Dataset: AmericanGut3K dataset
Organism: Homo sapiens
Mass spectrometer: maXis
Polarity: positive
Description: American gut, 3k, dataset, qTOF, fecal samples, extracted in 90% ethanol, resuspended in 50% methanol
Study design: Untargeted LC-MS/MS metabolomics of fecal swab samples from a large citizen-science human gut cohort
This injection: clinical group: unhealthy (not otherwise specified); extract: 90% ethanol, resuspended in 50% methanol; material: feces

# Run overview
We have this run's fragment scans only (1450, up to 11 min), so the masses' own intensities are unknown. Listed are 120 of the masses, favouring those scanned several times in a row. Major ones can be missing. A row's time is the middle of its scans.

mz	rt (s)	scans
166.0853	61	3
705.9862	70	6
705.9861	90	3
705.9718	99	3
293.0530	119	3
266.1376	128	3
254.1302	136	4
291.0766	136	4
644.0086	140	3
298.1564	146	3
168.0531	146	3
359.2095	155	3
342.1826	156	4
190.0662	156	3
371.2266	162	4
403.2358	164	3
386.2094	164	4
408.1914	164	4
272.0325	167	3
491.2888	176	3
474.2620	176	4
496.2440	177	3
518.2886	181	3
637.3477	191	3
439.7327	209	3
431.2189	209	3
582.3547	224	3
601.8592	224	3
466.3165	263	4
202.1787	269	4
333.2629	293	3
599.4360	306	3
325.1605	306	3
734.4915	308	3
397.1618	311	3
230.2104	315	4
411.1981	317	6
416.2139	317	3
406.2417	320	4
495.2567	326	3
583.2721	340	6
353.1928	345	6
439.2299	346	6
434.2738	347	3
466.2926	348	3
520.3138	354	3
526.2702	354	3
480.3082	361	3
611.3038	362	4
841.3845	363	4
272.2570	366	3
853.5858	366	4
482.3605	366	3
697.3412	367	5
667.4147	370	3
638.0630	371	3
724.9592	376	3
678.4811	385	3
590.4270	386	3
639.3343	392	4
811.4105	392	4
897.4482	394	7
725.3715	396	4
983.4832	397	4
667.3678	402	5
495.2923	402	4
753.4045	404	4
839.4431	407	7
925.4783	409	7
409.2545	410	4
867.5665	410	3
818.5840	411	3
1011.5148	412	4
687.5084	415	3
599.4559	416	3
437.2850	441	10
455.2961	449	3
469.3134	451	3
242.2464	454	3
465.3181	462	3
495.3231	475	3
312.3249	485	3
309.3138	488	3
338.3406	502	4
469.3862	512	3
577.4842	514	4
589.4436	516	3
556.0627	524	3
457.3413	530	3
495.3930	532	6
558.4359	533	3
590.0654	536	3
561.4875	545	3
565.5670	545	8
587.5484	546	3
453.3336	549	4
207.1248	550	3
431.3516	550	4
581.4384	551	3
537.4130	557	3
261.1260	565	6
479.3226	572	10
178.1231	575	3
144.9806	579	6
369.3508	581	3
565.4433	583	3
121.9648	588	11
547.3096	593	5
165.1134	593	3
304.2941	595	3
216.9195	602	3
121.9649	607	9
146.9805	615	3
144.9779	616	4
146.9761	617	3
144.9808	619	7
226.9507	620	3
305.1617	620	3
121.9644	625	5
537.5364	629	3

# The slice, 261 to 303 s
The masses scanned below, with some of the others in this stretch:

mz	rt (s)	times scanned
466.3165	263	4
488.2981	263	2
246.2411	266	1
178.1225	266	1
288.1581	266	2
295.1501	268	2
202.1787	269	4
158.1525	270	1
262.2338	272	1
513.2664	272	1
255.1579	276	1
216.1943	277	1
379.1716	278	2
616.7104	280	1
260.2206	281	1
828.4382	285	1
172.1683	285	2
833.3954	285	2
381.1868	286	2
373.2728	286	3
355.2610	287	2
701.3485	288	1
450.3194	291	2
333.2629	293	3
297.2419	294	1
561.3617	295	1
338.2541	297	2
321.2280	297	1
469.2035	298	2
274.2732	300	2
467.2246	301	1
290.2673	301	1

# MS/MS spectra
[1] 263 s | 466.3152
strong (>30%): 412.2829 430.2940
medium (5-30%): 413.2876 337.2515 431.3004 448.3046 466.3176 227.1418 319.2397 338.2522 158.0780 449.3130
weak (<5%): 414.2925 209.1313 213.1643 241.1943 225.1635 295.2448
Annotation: glycocholic acid, C26H43NO6, [M+H]+, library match (level 2). SMILES CC(CCC(=O)NCC(=O)O)C1CCC2C3C(O)CC4CC(O)CCC4(C)C3CC(O)C12C Isomers are not excluded. Class: Steroids and steroid derivatives.
Peak assignments:
- 466.3176 = C26H44NO6+ precursor
- 448.3046 = C26H42NO5+ loss of H2O
- 430.2940 = C26H40NO4+ loss of 2 H2O
- 412.2829 = C26H38NO3+ loss of 3 H2O
- 337.2515 = C24H33O+
- 319.2397 = C24H31+
- 241.1943 = C18H25+
- 227.1418 = C16H19O+
- 225.1635 = C17H21+
- 213.1643 = C16H21+
- 209.1313 = C16H17+

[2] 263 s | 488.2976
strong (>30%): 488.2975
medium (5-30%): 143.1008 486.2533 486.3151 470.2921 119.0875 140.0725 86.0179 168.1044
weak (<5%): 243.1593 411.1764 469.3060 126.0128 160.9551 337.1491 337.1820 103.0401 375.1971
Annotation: Comes out with scan 1, and together they fit one molecule, C26H43NO6, as [M+H]+ there and [M+Na]+ here. That would make the ion C26H43NNaO6+.

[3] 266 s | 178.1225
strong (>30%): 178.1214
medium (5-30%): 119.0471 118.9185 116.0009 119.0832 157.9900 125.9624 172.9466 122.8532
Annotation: Best ion formula, uncertain: C11H16NO+. A better scan would help confirm this.

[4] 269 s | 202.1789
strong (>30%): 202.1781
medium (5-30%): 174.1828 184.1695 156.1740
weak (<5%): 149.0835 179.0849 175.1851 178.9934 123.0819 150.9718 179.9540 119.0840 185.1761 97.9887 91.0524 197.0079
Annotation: Neutral losses: CO to 174.1828, CH2O2 to 156.1740. Fragments with one fitting formula: 156.1740 C10H22N+.

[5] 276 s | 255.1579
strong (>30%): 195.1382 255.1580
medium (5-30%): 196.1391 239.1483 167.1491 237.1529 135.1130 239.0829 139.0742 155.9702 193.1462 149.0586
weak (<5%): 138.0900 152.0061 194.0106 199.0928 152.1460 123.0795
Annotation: Likely formula C14H22O4 ([M+H]+, ion C14H23O4+). A better scan would help confirm this. (p = 0.72).
Peak assignments:
- 255.1580 = C14H23O4+ precursor
- 195.1382 = C12H19O2+ loss of C2H4O2
- 139.0742 = C8H11O2+

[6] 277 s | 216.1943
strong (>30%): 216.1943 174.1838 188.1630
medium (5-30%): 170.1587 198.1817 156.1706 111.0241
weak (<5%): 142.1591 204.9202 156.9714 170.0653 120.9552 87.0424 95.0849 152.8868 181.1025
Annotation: Likely formula C12H25NO2 ([M+H]+, ion C12H26NO2+). (p = 0.90). Likely class: Carboxylic acids and derivatives. A better scan would help confirm this.
Structure candidates for C12H25NO2 [M+H]+, most likely first:
- 0.18 CCCCCCCCN(CCO)C(C)=O (in silico)
- 0.82 something else
Peak assignments:
- 216.1943 = C12H26NO2+ precursor
- 188.1630 = C10H22NO2+ loss of C2H4
- 174.1838 = C10H24NO+ loss of C2H2O
- 142.1591 = C9H20N+ loss of C3H6O2
- 95.0849 = C7H11+

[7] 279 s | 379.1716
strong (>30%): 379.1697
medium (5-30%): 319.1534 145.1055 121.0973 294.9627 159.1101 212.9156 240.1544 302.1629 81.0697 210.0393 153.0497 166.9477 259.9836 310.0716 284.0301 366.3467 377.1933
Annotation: Best ion formula, uncertain: C18H28NaO7+. A better scan would help confirm this.

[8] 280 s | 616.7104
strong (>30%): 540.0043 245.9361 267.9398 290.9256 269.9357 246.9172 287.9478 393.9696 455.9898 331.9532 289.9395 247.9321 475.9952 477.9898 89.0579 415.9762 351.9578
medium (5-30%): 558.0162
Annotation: Likely inorganic or metal-containing ion. (p = 0.80)

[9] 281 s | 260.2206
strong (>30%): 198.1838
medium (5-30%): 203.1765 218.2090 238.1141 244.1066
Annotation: Likely formula C14H29NO3 ([M+H]+, ion C14H30NO3+). A better scan would help confirm this. (p = 0.82).
Peak assignments:
- 198.1838 = C12H24NO+ loss of C2H6O2

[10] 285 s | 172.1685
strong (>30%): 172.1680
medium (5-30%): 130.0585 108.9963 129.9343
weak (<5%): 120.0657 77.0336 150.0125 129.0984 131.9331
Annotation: Best ion formula, uncertain: C10H22NO+. A better scan would help confirm this.

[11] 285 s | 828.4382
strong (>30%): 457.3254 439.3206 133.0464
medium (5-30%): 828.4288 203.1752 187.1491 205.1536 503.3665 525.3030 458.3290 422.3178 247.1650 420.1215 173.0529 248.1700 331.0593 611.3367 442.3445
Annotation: Best ion formula, uncertain: C41H66NO16+. A better scan would help confirm this.

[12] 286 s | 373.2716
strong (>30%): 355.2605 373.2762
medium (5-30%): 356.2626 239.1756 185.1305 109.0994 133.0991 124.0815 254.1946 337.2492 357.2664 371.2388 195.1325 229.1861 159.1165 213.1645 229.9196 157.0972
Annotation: Best ion formula, uncertain: C24H37O3+. (p = 0.69). Likely class: Steroids and steroid derivatives.
Peak assignments:
- 373.2762 = C24H37O3+ precursor
- 355.2605 = C24H35O2+ loss of H2O
- 213.1645 = C16H21+
- 159.1165 = C12H15+

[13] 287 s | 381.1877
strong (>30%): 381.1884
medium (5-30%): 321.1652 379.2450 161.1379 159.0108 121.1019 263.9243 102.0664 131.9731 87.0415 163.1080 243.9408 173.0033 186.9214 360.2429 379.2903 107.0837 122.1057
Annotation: Best ion formula, uncertain: C18H30NaO7+.

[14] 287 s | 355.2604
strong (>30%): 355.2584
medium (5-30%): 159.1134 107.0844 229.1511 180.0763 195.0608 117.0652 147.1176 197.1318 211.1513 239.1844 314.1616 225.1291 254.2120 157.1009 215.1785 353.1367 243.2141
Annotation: Best ion formula, uncertain: C22H36NaO2+.

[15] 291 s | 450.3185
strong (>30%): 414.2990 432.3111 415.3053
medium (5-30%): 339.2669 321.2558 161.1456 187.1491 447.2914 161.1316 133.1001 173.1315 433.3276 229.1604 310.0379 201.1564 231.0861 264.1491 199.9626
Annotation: Likely formula C26H43NO5 ([M+H]+, ion C26H44NO5+). (p = 0.90).
Structure candidates for C26H43NO5 [M+H]+, most likely first:
- 0.25 glycodeoxycholic acid, CC(CCC(=O)NCC(=O)O)C1CCC2C3CCC4CC(O)CCC4(C)C3CC(O)C12C
- 0.75 something else
Peak assignments:
- 432.3111 = C26H42NO4+ loss of H2O
- 414.2990 = C26H40NO3+ loss of 2 H2O
- 339.2669 = C24H35O+
- 321.2558 = C24H33+
- 173.1315 = C13H17+
- 161.1316 = C12H17+
- 133.1001 = C10H13+

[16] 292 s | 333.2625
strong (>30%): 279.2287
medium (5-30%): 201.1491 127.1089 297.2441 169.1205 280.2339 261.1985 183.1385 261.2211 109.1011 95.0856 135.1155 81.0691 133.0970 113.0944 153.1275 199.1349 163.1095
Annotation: Ion formula C18H37O5+; adduct and structure open. A better scan would help confirm this.

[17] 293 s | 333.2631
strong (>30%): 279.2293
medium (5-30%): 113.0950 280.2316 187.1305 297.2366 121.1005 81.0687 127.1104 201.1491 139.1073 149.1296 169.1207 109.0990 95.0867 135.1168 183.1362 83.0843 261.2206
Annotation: Ion formula C18H37O5+; adduct and structure open. A better scan would help confirm this.

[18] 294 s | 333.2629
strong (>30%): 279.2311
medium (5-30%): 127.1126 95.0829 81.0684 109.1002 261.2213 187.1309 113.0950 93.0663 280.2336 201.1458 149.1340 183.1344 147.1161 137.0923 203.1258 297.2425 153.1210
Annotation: Likely formula C18H36O5 ([M+H]+, ion C18H37O5+). (p = 0.80).
Structure candidates for C18H36O5 [M+H]+, most likely first:
- 0.14 Isophloionolic acid, O=C(O)CCCCCCCC(O)C(O)CCCCCCCCO
- 0.86 something else
Peak assignments:
- 297.2425 = C18H33O3+ loss of 2 H2O
- 279.2311 = C18H31O2+ loss of 3 H2O
- 261.2213 = C18H29O+
- 147.1161 = C11H15+
- 113.0950 = C7H13O+
- 109.1002 = C8H13+

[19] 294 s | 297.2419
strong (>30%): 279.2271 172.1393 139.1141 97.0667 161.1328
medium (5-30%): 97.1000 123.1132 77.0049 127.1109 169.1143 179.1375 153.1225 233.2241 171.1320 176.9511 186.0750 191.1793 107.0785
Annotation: Likely formula C18H32O3 ([M+H]+, ion C18H33O3+). Much of the strong signal is not assigned to this ion.

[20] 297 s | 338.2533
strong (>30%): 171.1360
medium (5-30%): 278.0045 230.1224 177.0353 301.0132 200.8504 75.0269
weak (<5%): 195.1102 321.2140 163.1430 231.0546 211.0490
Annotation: Best ion formula, uncertain: C16H36NO6+. This ion alone may not settle the call. Much of the strong signal is not assigned to this ion.

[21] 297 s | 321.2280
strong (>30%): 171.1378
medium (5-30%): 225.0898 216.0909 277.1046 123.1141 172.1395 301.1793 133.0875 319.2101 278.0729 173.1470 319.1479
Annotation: [M+H]+ of C16H32O6, probably 2-[2-[2-(2-hydroxyethoxy)ethoxy]ethoxy]ethyl octanoate, CCCCCCCC(=O)OCCOCCOCCOCCO. (p = 0.74). Likely class: Fatty Acyls. A better scan would help confirm this.
Structure candidates for C16H32O6 [M+H]+, most likely first:
- 0.74 2-[2-[2-(2-hydroxyethoxy)ethoxy]ethoxy]ethyl octanoate, CCCCCCCC(=O)OCCOCCOCCOCCO
- 0.26 something else
Peak assignments:
- 171.1378 = C10H19O2+ (*CCOC(=O)CCCCCCC)

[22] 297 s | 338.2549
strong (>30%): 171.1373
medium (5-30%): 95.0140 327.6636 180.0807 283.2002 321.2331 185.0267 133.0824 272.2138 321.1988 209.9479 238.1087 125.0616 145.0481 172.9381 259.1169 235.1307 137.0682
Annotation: Elutes with scan 21, and the two masses fit one molecule, C16H32O6, as [M+H]+ there and [M+NH4]+ here. The ion is then C16H36NO6+.
Peak assignments:
- 171.1373 = C10H19O2+

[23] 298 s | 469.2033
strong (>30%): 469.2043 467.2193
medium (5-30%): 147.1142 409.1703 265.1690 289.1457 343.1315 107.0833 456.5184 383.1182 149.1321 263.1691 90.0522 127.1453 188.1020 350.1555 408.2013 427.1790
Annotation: Best ion formula, uncertain: C21H34NaO10+. A better scan would help confirm this.

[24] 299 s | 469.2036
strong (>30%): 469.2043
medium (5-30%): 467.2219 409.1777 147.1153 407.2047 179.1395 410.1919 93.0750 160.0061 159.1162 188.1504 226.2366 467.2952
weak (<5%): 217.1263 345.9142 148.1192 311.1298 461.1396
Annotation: Best ion formula, uncertain: C21H34NaO10+. A better scan would help confirm this.

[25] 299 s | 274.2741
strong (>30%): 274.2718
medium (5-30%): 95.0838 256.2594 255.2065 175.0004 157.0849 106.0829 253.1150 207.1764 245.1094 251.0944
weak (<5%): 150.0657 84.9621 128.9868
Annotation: Best ion formula, uncertain: C16H36NO2+.

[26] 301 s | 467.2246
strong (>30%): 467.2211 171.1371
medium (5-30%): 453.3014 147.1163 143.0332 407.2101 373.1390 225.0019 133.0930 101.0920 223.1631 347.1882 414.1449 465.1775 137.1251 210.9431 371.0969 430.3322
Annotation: Best ion formula, uncertain: C22H36NaO9+. A better scan would help confirm this. (p = 0.58).
Peak assignments:
- 467.2211 = C22H36NaO9+ precursor
- 225.0019 = C9H5O7+
- 171.1371 = C10H19O2+
- 147.1163 = C11H15+
- 143.0332 = C6H7O4+

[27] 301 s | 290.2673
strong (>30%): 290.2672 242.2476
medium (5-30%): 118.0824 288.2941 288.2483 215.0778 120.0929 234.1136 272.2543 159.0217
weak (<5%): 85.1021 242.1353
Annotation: Best ion formula, uncertain: C16H36NO3+. A better scan would help confirm this.

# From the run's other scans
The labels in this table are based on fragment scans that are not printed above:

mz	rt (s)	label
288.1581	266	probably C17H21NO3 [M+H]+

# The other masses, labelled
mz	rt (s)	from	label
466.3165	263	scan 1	putatively glycocholic acid, C26H43NO6 [M+H]+
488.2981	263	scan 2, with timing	probably [M+Na]+ of the molecule that gives 466.3165 (putatively glycocholic acid)
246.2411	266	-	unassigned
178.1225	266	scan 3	tentatively C11H16NO+
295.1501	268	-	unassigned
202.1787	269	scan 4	unassigned
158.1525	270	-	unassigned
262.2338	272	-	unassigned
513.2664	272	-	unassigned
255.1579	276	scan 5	probably C14H22O4 [M+H]+
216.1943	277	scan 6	probably C12H25NO2 [M+H]+
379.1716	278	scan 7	tentatively C18H28NaO7+
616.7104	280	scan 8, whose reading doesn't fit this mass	unassigned
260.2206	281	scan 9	probably C14H29NO3 [M+H]+
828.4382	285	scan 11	tentatively C41H66NO16+
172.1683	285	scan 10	tentatively C10H22NO+
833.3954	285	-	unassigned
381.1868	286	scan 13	tentatively C18H30NaO7+
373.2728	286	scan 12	tentatively C24H37O3+
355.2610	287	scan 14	tentatively C22H36NaO2+
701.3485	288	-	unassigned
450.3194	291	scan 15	probably C26H43NO5 [M+H]+
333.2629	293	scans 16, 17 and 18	probably C18H36O5 [M+H]+
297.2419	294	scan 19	probably C18H32O3 [M+H]+ (the spectrum may be mixed)
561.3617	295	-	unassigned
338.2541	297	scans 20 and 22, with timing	probably [M+NH4]+ of the molecule that gives 321.2280 (C16H32O6), usually a lab contaminant
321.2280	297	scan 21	likely 2-[2-[2-(2-hydroxyethoxy)ethoxy]ethoxy]ethyl octanoate, C16H32O6 [M+H]+, usually a lab contaminant
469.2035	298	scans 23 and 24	tentatively C21H34NaO10+
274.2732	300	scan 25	tentatively C16H36NO2+
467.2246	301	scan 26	tentatively C22H36NaO9+
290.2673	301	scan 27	tentatively C16H36NO3+

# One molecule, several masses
- At 263 s, 2 masses probably come from one molecule, putatively glycocholic acid (C26H43NO6): 466.3165 [M+H]+ and 488.2981 [M+Na]+.
- At 297 s, 2 masses probably come from one molecule, likely 2-[2-[2-(2-hydroxyethoxy)ethoxy]ethoxy]ethyl octanoate (C16H32O6), usually a lab contaminant: 321.2280 [M+H]+ and 338.2541 [M+NH4]+.